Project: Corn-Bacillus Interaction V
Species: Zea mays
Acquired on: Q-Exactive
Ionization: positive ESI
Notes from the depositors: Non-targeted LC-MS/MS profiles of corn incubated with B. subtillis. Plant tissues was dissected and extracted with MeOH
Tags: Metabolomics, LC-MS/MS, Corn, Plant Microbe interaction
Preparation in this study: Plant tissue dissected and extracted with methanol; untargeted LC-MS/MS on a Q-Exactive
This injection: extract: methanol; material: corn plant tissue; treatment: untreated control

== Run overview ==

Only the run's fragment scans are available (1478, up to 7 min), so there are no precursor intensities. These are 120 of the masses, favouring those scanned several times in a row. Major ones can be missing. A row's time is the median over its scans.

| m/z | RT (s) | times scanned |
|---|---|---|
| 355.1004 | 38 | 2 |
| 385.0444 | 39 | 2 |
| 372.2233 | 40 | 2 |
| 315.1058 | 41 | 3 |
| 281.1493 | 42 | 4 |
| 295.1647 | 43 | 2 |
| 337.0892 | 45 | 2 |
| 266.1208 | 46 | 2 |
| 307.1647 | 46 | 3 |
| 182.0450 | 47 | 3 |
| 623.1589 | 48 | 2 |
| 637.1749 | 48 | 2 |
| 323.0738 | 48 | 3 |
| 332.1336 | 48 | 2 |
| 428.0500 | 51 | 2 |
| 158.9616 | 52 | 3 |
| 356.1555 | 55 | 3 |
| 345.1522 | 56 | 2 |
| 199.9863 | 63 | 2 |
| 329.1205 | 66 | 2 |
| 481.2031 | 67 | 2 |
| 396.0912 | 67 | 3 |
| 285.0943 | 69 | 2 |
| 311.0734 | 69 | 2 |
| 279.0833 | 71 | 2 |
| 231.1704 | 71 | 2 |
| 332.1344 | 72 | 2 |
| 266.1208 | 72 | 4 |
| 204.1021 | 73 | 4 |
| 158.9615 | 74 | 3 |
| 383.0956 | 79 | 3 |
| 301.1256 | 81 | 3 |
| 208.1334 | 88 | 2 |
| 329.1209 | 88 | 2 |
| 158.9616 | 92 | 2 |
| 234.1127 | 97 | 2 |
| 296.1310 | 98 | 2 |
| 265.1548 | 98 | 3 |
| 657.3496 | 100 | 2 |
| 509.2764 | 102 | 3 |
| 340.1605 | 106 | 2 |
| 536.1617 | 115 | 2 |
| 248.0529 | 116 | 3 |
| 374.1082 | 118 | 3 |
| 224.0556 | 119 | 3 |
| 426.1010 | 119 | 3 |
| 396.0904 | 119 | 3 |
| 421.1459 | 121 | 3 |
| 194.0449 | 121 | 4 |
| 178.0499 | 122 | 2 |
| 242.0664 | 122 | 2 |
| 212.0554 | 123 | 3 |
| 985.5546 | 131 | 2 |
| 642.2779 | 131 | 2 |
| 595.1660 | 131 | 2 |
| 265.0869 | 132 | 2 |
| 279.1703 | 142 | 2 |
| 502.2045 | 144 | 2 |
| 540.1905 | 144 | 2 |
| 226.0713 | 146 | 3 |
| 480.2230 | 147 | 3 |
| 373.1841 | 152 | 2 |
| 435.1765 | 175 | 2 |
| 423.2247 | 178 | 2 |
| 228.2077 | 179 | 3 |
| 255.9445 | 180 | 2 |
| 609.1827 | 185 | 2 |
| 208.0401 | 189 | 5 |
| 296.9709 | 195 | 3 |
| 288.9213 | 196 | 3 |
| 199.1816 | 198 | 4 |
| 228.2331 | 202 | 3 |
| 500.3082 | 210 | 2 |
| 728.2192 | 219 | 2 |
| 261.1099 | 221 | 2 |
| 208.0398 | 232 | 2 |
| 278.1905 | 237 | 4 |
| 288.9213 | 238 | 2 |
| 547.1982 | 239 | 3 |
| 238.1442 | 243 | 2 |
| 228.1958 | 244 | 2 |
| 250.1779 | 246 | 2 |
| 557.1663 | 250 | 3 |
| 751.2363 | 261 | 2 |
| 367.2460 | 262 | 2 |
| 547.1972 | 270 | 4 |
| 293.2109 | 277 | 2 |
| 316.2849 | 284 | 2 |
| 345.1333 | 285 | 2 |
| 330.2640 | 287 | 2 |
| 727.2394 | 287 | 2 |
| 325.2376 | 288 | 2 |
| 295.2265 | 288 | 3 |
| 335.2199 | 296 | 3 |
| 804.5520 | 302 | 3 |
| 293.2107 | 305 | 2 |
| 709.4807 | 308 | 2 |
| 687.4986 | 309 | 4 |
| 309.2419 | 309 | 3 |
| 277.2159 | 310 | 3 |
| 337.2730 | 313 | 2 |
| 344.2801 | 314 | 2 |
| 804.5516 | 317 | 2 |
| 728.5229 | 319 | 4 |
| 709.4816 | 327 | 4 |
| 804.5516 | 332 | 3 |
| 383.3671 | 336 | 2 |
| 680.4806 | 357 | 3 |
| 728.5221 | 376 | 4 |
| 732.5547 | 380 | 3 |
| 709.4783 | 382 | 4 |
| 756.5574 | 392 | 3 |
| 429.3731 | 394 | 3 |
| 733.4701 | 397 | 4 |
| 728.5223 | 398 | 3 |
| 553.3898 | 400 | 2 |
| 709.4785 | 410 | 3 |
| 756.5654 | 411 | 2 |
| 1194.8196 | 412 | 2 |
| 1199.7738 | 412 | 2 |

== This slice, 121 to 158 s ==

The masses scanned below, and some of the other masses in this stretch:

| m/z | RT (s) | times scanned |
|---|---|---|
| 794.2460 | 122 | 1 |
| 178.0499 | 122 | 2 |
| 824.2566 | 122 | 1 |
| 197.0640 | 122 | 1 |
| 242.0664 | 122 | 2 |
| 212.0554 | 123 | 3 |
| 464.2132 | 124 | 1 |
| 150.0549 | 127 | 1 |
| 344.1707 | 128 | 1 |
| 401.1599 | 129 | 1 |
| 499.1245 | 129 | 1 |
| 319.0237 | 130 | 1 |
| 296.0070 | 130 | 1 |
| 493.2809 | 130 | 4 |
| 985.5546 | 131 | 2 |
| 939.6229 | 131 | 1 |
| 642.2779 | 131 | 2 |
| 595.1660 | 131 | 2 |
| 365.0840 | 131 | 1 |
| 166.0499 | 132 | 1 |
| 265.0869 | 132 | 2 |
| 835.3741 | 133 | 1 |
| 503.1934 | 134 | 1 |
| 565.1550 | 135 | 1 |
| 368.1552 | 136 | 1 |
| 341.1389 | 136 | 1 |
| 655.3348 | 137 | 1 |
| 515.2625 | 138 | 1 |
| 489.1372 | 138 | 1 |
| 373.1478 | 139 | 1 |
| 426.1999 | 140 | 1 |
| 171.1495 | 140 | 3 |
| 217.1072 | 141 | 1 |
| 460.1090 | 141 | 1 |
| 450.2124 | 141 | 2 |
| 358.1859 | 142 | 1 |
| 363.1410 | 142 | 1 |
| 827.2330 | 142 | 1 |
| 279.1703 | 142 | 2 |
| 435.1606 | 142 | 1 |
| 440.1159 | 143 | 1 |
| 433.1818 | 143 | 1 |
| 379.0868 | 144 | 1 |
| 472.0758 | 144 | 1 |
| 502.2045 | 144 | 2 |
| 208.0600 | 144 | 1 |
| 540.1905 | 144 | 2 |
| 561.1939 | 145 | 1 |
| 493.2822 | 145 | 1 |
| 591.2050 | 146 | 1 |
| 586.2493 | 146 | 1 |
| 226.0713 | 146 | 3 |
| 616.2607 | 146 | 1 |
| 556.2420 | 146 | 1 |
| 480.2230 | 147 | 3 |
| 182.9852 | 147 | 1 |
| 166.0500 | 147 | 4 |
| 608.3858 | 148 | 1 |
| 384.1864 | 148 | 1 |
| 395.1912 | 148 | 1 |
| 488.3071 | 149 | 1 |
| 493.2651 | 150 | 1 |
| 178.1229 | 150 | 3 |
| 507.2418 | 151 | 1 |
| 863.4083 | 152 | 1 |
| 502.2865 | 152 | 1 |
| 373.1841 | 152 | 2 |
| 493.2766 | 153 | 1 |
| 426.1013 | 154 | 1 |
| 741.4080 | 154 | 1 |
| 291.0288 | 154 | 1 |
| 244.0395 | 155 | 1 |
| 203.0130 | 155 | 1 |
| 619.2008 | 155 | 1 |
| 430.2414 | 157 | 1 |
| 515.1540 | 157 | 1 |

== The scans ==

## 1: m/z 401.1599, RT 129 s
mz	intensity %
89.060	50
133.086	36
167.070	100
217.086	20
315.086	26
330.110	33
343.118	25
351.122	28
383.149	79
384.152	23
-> Mass differences fit H2O to 383.149. Fragments with one fitting formula: 133.086 C6H13O3+, 89.060 C4H9O2+. No formula scored well. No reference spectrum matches.

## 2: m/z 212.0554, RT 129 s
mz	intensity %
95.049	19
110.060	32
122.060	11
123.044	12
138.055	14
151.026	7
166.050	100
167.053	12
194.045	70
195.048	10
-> [M+H]+ of C9H9NO5, probably DIMBOA, COc1ccc2c(c1)OC(O)C(=O)N2O.
Possible structures for C9H9NO5 [M+H]+ (probability): DIMBOA, COc1ccc2c(c1)OC(O)C(=O)N2O (79%) | none of these (21%)
Peaks: 194.045 C9H8NO4+ (loss of H2O) | 166.050 C8H8NO3+ (loss of CH2O2) | 138.055 C7H8NO2+ (loss of C2H2O3) | 123.044 C7H7O2+ (loss of C2H3NO3) | 122.060 C7H8NO+ (loss of C2H2O4) | 110.060 C6H8NO+ | 95.049 C6H7O+

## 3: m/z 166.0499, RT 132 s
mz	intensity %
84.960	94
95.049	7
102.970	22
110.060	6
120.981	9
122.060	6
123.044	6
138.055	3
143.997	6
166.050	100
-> The ion is C8H8NO3+. Possibly formed in the source. Some main peaks are unassigned, so the spectrum may be mixed.

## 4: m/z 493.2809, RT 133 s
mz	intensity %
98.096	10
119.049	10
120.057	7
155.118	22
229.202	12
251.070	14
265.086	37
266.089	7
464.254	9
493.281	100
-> Tentatively O=C1C2c3cc(ccc3OC2c2ccc(O)cc2)C2CC(O)=NCCCN1CCCCNCCCN2 or a related isomer (C28H36N4O4, [M+H]+).
Possible structures for C28H36N4O4 [M+H]+ (probability): O=C1C2c3cc(ccc3OC2c2ccc(O)cc2)C2CC(O)=NCCCN1CCCCNCCCN2 (35%) | O=C1CC2NCCCNCCCCN(CCCN1)C(=O)C=Cc1ccc(O)c(c1)Oc1ccc2cc1 (12%) | O=C1CC2NCCCNCCCCN(CCCN1)C(=O)C1c3c(cccc32)OC1c1ccc(O)cc1 (11%) | O=C1CC2NCCCCNCCCN(CCCN1)C(=O)C1c3cc2ccc3OC1c1ccc(O)cc1 (6%) | none of these (36%)
Peaks: 493.281 C28H37N4O4+ (precursor) | 464.254 C27H34N3O4+ (loss of CH3N) | 265.086 C17H13O3+ | 251.070 C16H11O3+ | 229.202 C11H25N4O+ | 155.118 C8H15N2O+ | 120.057 C8H8O+• | 119.049 C8H7O+ | 98.096 C6H12N+

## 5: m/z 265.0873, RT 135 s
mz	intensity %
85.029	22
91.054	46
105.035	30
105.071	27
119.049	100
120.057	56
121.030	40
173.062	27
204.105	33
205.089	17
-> Tentative composition C17H13O3+.
Peaks: 120.057 C8H8O+• | 119.049 C8H7O+ | 91.054 C7H7+ | 85.029 C4H5O2+

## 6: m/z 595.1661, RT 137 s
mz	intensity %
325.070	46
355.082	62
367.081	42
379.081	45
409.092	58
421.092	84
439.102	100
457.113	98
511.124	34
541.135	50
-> The ion is C27H31O15+.

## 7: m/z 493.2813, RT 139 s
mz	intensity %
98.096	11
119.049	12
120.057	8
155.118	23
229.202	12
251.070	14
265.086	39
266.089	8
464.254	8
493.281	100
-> Tentatively O=C1C2c3cc(ccc3OC2c2ccc(O)cc2)C2CC(O)=NCCCN1CCCCNCCCN2 or a related isomer (C28H36N4O4, [M+H]+).
Possible structures for C28H36N4O4 [M+H]+ (probability): O=C1C2c3cc(ccc3OC2c2ccc(O)cc2)C2CC(O)=NCCCN1CCCCNCCCN2 (35%) | O=C1CC2NCCCNCCCCN(CCCN1)C(=O)C=Cc1ccc(O)c(c1)Oc1ccc2cc1 (12%) | O=C1CC2NCCCNCCCCN(CCCN1)C(=O)C1c3c(cccc32)OC1c1ccc(O)cc1 (11%) | O=C1CC2NCCCCNCCCN(CCCN1)C(=O)C1c3cc2ccc3OC1c1ccc(O)cc1 (6%) | none of these (36%)
Peaks: 493.281 C28H37N4O4+ (precursor) | 464.254 C27H34N3O4+ (loss of CH3N) | 265.086 C17H13O3+ | 251.070 C16H11O3+ | 229.202 C11H25N4O+ | 155.118 C8H15N2O+ | 120.057 C8H8O+• | 119.049 C8H7O+ | 98.096 C6H12N+

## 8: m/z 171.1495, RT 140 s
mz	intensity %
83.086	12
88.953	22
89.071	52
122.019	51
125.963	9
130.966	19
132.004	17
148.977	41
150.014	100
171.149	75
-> The ion is C9H19N2O+. This ion alone may not settle the call. Some main peaks are unassigned, so the spectrum may be mixed.

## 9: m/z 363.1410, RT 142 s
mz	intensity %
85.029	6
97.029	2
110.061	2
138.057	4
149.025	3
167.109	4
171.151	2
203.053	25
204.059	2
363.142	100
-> Tentative composition C17H24NaO7+.
Peaks: 363.142 C17H24NaO7+ (precursor) | 203.053 C6H12NaO6+ | 97.029 C5H5O2+ | 85.029 C4H5O2+

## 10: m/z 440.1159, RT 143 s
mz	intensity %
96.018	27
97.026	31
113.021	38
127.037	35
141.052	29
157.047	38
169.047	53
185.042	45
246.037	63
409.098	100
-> Ion C17H23NNaO11+, likely [M+Na]+ of C17H23NO11; structure open.
Possible structures for C17H23NO11 [M+Na]+ (probability): HDM2BOA-glucoside, COc1ccc2c(c1OC)OC(OC1OC(CO)C(O)C(O)C1O)C(=O)N2OC (44%) | none of these (56%)
Peaks: 409.098 C16H20NNaO10+• | 246.037 C10H9NNaO5+ | 185.042 C6H10NaO5+ | 169.047 C6H10NaO4+ | 157.047 C5H10NaO4+ | 141.052 C5H10NaO3+ | 127.037 C4H8NaO3+ | 113.021 C3H6NaO3+ | 97.026 C3H6NaO2+

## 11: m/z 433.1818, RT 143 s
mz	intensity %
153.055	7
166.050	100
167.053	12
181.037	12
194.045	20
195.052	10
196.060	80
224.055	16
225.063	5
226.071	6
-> Ion C18H29N2O10+, likely [M+NH4]+ of C18H25NO10; structure open.
Peaks: 226.071 C10H12NO5+ | 224.055 C10H10NO5+ | 196.060 C9H10NO4+ | 194.045 C9H8NO4+ | 181.037 C8H7NO4+• | 166.050 C8H8NO3+ | 153.055 C8H9O3+

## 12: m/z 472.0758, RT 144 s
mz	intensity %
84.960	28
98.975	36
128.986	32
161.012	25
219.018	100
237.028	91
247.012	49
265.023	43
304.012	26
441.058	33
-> Likely metal adduct ion.

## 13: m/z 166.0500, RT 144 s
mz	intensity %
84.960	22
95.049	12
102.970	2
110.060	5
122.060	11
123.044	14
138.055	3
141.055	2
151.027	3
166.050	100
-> The ion is C8H8NO3+. Possibly formed in the source.
Peaks: 166.050 C8H8NO3+ (precursor) | 151.027 C7H5NO3+• | 138.055 C7H8NO2+ (loss of CO) | 123.044 C7H7O2+ (loss of HNCO) | 122.060 C7H8NO+ (loss of CO2) | 110.060 C6H8NO+ (loss of C2O2) | 95.049 C6H7O+ (loss of C2HNO2)

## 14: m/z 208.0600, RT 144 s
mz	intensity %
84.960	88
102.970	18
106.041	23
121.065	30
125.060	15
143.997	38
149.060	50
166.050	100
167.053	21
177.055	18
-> Tentative composition C10H10NO4+. A better scan would help confirm this.
Peaks: 166.050 C8H8NO3+ (loss of C2H2O) | 149.060 C9H9O2+ (loss of CHNO2) | 125.060 C7H9O2+ (loss of C3HNO2) | 121.065 C8H9O+ (loss of C2HNO3) | 106.041 C7H6O+•

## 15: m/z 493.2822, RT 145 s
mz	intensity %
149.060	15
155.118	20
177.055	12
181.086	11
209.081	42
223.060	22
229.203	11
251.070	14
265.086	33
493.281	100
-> Tentatively O=C1C2c3cc(ccc3OC2c2ccc(O)cc2)C2CC(O)=NCCCN1CCCCNCCCN2 or a related isomer (C28H36N4O4, [M+H]+).
Possible structures for C28H36N4O4 [M+H]+ (probability): O=C1C2c3cc(ccc3OC2c2ccc(O)cc2)C2CC(O)=NCCCN1CCCCNCCCN2 (38%) | O=C1CC2NCCCNCCCCN(CCCN1)C(=O)C=Cc1ccc(O)c(c1)Oc1ccc2cc1 (12%) | O=C1CC2NCCCNCCCCN(CCCN1)C(=O)C1c3c(cccc32)OC1c1ccc(O)cc1 (6%) | none of these (44%)
Peaks: 493.281 C28H37N4O4+ (precursor) | 265.086 C17H13O3+ | 251.070 C16H11O3+ | 229.203 C11H25N4O+ | 209.081 C11H13O4+ | 181.086 C10H13O3+ | 177.055 C10H9O3+ | 155.118 C8H15N2O+ | 149.060 C9H9O2+

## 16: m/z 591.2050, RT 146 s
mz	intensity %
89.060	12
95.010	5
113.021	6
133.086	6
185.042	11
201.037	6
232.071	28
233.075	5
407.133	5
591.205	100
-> Ion C27H36NaO13+, likely [M+Na]+ of C27H36O13; structure open.
Possible structures for C27H36O13 [M+Na]+ (probability): Citrusin B, COc1cc(C(O)C(CO)Oc2c(OC)cc(C=CCO)cc2OC)ccc1OC1OC(CO)C(O)C(O)C1O (6%) | COc1cc(C(O)C(COC2OC(CO)C(O)C(O)C2O)Oc2c(OC)cc(C=CCO)cc2OC)ccc1O (5%) | Guaiacylglycerol beta-sinapyl ether 7-O-glucoside, COc1cc(C(OC2OC(CO)C(O)C(O)C2O)C(CO)Oc2c(OC)cc(C=CCO)cc2OC)ccc1O (5%) | none of these (84%)
Peaks: 591.205 C27H36NaO13+ (precursor) | 232.071 C11H13NaO4+• | 201.037 C6H10NaO6+ | 185.042 C6H10NaO5+ | 133.086 C6H13O3+ | 113.021 C3H6NaO3+ | 95.010 C3H4NaO2+ | 89.060 C4H9O2+

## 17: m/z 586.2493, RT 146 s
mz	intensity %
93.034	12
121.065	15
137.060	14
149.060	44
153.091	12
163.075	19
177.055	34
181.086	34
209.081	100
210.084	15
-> Comes out with scan 16, and together they fit one molecule, C27H36O13, as [M+Na]+ there and [M+NH4]+ here. Tentatively Citrusin B, COc1cc(C(O)C(CO)Oc2c(OC)cc(C=CCO)cc2OC)ccc1OC1OC(CO)C(O)C(O)C1O or a related isomer (C27H36O13, [M+NH4]+).
Possible structures for C27H36O13 [M+NH4]+ (probability): Citrusin B, COc1cc(C(O)C(CO)Oc2c(OC)cc(C=CCO)cc2OC)ccc1OC1OC(CO)C(O)C(O)C1O (29%) | Guaiacylglycerol beta-sinapyl ether 7-O-glucoside, COc1cc(C(OC2OC(CO)C(O)C(O)C2O)C(CO)Oc2c(OC)cc(C=CCO)cc2OC)ccc1O (11%) | COc1cc(C(O)C(CO)Oc2c(OC)cc(C=CCOC3OC(CO)C(O)C(O)C3O)cc2OC)ccc1O (3%) | none of these (57%)
Peaks: 209.081 C11H13O4+ | 181.086 C10H13O3+ | 177.055 C10H9O3+ | 163.075 C10H11O2+ | 153.091 C9H13O2+ | 149.060 C9H9O2+ | 137.060 C8H9O2+ | 121.065 C8H9O+ | 93.034 C6H5O+

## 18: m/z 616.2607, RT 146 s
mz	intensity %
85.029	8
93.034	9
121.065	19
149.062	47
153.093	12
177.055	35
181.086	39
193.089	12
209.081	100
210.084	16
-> Tentatively COc1cc(C(O)C(COC2OC(CO)C(O)C(O)C2O)Oc2c(OC)cc(C=CCO)cc2OC)cc(OC)c1O or a related isomer (C28H38O14, [M+NH4]+).
Possible structures for C28H38O14 [M+NH4]+ (probability): COc1cc(C(O)C(COC2OC(CO)C(O)C(O)C2O)Oc2c(OC)cc(C=CCO)cc2OC)cc(OC)c1O (7%) | COc1cc(C=CCO)cc(OC)c1OC(CO)C(O)c1cc(OC)c(OC2OC(CO)C(O)C(O)C2O)c(OC)c1 (4%) | COc1cc(C(O)C(COC2C(O)OC(CO)C(O)C2O)Oc2c(OC)cc(C=CCO)cc2OC)cc(OC)c1O (3%) | none of these (86%)
Peaks: 209.081 C11H13O4+ | 193.089 C14H11N+• | 181.086 C10H13O3+ | 177.055 C10H9O3+ | 121.065 C8H9O+ | 93.034 C6H5O+ | 85.029 C4H5O2+

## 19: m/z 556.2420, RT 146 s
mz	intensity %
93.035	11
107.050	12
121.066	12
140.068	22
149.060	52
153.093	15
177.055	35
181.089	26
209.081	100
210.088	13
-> Tentative composition C26H38NO12+. This ion alone may not settle the call.
Peaks: 209.081 C11H13O4+ | 181.089 C13H11N+• | 177.055 C10H9O3+ | 149.060 C9H9O2+

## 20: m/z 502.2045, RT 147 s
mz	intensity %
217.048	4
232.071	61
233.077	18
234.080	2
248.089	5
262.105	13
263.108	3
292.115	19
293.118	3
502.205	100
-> Ion C24H33NNaO9+, likely [M+Na]+ of C24H33NO9; structure open.
Possible structures for C24H33NO9 [M+Na]+ (probability): COc1cc(C(NCCO)C(CO)Oc2c(OC)cc(C=CCO)cc2OC)cc(OC)c1O (in silico) (20%) | none of these (80%)
Peaks: 502.205 C24H33NNaO9+ (precursor) | 292.115 C13H19NNaO5+ | 262.105 C12H17NNaO4+ | 248.089 C11H15NNaO4+ | 232.071 C11H13NaO4+• | 217.048 C10H10NaO4+

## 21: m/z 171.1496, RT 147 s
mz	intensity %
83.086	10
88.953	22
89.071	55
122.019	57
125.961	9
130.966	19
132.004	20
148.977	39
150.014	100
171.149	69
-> Tentative composition C9H19N2O+. This ion alone may not settle the call. Some main peaks are unassigned, so the spectrum may be mixed.

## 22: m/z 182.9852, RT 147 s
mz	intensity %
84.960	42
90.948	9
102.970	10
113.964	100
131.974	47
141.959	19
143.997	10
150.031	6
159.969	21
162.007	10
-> Likely inorganic or metal-containing ion.

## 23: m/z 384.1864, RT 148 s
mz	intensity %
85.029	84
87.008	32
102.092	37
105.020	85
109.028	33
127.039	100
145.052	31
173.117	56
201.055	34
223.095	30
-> The ion is C15H30NO10+.
Peaks: 201.055 C12H9O3+ | 173.117 C9H17O3+ | 127.039 C6H7O3+ | 109.028 C6H5O2+ | 87.008 C3H3O3+ | 85.029 C4H5O2+

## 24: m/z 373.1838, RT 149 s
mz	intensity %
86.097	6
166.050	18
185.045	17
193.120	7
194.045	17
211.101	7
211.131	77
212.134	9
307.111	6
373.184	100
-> Tentative composition C16H30NaO8+.
Peaks: 373.184 C16H30NaO8+ (precursor) | 211.131 C10H20NaO3+ | 193.120 C10H18NaO2+ | 185.045 C8H9O5+

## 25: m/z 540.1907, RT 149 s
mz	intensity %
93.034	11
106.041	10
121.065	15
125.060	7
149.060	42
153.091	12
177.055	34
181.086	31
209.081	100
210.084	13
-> Fragments with one fitting formula: 125.060 C7H9O2+, 121.065 C8H9O+, 93.034 C6H5O+. No formula scored well. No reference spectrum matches.

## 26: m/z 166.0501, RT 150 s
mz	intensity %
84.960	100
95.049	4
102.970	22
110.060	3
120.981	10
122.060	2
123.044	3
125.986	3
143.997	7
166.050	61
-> The ion is C8H8NO3+. Possibly formed in the source. Some main peaks are unassigned, so the spectrum may be mixed.

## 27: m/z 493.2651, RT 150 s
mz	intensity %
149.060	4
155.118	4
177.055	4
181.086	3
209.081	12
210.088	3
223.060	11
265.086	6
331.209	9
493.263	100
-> Fragments with one fitting formula: 155.118 C8H15N2O+. No formula scored well. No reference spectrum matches.

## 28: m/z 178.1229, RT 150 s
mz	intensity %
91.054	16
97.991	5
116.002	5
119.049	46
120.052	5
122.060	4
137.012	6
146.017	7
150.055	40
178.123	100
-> The ion is C11H16NO+.

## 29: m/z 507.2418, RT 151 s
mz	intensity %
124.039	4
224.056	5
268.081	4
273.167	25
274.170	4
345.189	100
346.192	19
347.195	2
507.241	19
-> Ion C21H40NaO12+, likely [M+Na]+ of C21H40O12; structure open.
Peaks: 507.241 C21H40NaO12+ (precursor) | 345.189 C15H30NaO7+ | 273.167 C12H26NaO5+

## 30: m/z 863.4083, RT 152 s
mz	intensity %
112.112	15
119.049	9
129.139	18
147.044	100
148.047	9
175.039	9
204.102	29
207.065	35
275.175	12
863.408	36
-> Fragments with one fitting formula: 129.139 C7H17N2+, 112.112 C7H14N+. No formula scored well. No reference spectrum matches.

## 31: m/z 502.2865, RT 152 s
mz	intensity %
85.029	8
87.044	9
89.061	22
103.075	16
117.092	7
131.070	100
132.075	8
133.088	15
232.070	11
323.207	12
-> Appears at about the same time as scan 29, and together they fit one molecule, C21H40O12, as [M+Na]+ there and [M+NH4]+ here. So this ion is probably C21H44NO12+.
Peaks: 323.207 C15H31O7+ | 131.070 C6H11O3+ | 103.075 C5H11O2+ | 89.061 C4H9O2+ | 87.044 C4H7O2+ | 85.029 C4H5O2+

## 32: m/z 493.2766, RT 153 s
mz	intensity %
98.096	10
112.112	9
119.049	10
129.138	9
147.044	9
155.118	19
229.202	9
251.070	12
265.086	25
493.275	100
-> Fragments with one fitting formula: 155.118 C8H15N2O+, 129.138 C7H17N2+, 112.112 C7H14N+, 98.096 C6H12N+. Tentative formulas, best first: C23H37N6O6+ 0.21. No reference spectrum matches.

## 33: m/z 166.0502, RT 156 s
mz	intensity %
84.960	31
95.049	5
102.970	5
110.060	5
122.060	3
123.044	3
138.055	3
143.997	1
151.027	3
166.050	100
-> The ion is C8H8NO3+. Possibly formed in the source.

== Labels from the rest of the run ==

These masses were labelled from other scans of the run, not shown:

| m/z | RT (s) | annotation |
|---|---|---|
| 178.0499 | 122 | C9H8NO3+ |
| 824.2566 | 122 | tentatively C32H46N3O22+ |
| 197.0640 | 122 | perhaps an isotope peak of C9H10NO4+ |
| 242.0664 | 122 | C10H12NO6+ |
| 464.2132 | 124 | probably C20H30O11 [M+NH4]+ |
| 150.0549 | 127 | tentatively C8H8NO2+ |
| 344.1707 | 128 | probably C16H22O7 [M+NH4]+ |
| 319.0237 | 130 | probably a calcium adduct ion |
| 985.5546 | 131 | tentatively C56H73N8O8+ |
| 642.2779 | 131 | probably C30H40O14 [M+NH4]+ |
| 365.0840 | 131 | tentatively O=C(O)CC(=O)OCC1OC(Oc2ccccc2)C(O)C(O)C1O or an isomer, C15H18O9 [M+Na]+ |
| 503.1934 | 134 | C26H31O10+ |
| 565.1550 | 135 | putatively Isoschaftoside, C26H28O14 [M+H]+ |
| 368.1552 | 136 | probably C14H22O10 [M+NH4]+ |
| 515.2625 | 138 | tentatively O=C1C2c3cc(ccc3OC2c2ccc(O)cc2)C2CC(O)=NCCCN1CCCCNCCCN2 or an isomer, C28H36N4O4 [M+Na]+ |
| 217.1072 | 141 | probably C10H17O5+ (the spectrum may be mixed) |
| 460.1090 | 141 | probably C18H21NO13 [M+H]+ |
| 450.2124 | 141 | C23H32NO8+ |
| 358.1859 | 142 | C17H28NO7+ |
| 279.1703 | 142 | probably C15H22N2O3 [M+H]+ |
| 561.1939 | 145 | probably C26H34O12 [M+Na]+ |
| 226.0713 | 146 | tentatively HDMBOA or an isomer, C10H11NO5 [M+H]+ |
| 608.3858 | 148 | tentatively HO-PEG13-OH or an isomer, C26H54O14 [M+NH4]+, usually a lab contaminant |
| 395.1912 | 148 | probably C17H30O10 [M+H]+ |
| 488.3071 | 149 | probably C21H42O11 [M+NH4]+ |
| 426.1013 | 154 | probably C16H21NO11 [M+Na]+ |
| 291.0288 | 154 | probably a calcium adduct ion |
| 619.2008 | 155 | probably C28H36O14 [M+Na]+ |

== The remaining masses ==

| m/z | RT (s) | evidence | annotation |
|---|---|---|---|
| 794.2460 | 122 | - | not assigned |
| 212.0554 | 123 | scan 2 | likely DIMBOA, C9H9NO5 [M+H]+ |
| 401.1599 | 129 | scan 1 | not assigned |
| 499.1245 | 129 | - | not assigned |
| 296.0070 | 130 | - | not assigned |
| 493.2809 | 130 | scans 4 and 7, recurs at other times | tentatively O=C1C2c3cc(ccc3OC2c2ccc(O)cc2)C2CC(O)=NCCCN1CCCCNCCCN2 or an isomer, C28H36N4O4 [M+H]+ (perhaps background, or a peak's tail) |
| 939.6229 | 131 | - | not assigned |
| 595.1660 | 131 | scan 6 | probably C27H31O15+ |
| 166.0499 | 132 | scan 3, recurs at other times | probably C8H8NO3+ (the spectrum may be mixed) (perhaps background, or a peak's tail) |
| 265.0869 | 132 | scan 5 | tentatively C17H13O3+ |
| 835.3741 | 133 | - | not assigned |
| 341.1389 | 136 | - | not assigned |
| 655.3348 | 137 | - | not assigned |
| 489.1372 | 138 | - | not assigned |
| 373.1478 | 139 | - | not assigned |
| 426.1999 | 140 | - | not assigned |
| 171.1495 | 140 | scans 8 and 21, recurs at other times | probably C9H19N2O+ (the spectrum may be mixed) (perhaps background, or a peak's tail) |
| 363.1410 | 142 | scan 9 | tentatively C17H24NaO7+ |
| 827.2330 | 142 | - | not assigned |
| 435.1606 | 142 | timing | probably [M+NH4]+ of the molecule that gives 440.1159 (C17H23NO11) |
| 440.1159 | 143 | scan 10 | probably C17H23NO11 [M+Na]+ |
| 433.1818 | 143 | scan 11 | probably C18H25NO10 [M+NH4]+ |
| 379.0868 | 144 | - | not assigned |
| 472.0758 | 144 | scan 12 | probably a metal adduct ion |
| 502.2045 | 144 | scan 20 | probably C24H33NO9 [M+Na]+ |
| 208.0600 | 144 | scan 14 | tentatively C10H10NO4+ |
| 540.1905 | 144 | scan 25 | not assigned |
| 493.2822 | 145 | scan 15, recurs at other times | tentatively O=C1C2c3cc(ccc3OC2c2ccc(O)cc2)C2CC(O)=NCCCN1CCCCNCCCN2 or an isomer, C28H36N4O4 [M+H]+ (perhaps background, or a peak's tail) |
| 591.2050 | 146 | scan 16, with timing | probably [M+Na]+ of the molecule that gives 586.2493 (tentatively Citrusin B or an isomer) |
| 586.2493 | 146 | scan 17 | tentatively Citrusin B or an isomer, C27H36O13 [M+NH4]+ |
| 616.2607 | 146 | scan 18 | tentatively COc1cc(C(O)C(COC2OC(CO)C(O)C(O)C2O)Oc2c(OC)cc(C=CCO)cc2OC)cc(OC)c1O or an isomer, C28H38O14 [M+NH4]+ |
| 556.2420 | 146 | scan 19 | tentatively C26H38NO12+ |
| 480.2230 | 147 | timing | probably [M+H]+ of the molecule that gives 502.2045 (C24H33NO9) |
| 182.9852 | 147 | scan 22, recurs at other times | probably an inorganic or metal-containing ion (perhaps background, or a peak's tail) |
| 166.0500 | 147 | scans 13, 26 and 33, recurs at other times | C8H8NO3+ (perhaps background, or a peak's tail) |
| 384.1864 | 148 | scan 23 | C15H30NO10+ |
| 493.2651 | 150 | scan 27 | not assigned |
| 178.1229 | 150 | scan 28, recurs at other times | probably C11H16NO+ (perhaps background, or a peak's tail) |
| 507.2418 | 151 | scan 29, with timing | probably [M+Na]+ of the molecule that gives 502.2865 (C21H40O12) |
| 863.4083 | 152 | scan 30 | not assigned |
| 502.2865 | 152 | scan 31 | probably C21H40O12 [M+NH4]+ |
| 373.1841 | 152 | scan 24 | tentatively C16H30NaO8+ |
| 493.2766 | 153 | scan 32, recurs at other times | not assigned (perhaps background, or a peak's tail) |
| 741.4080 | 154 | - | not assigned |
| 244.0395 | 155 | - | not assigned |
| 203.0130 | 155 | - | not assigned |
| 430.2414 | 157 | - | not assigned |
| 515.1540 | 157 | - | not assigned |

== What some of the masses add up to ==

- At 143 s, 2 masses probably come from one molecule, C17H23NO11: 440.1159 [M+Na]+ and 435.1606 [M+NH4]+.
- At 144 s, 2 masses probably come from one molecule, C24H33NO9: 502.2045 [M+Na]+ and 480.2230 [M+H]+.
- At 146 s, 2 masses probably come from one molecule, tentatively Citrusin B or an isomer (C27H36O13): 586.2493 [M+NH4]+ and 591.2050 [M+Na]+.
- At 152 s, 2 masses probably come from one molecule, C21H40O12: 502.2865 [M+NH4]+ and 507.2418 [M+Na]+.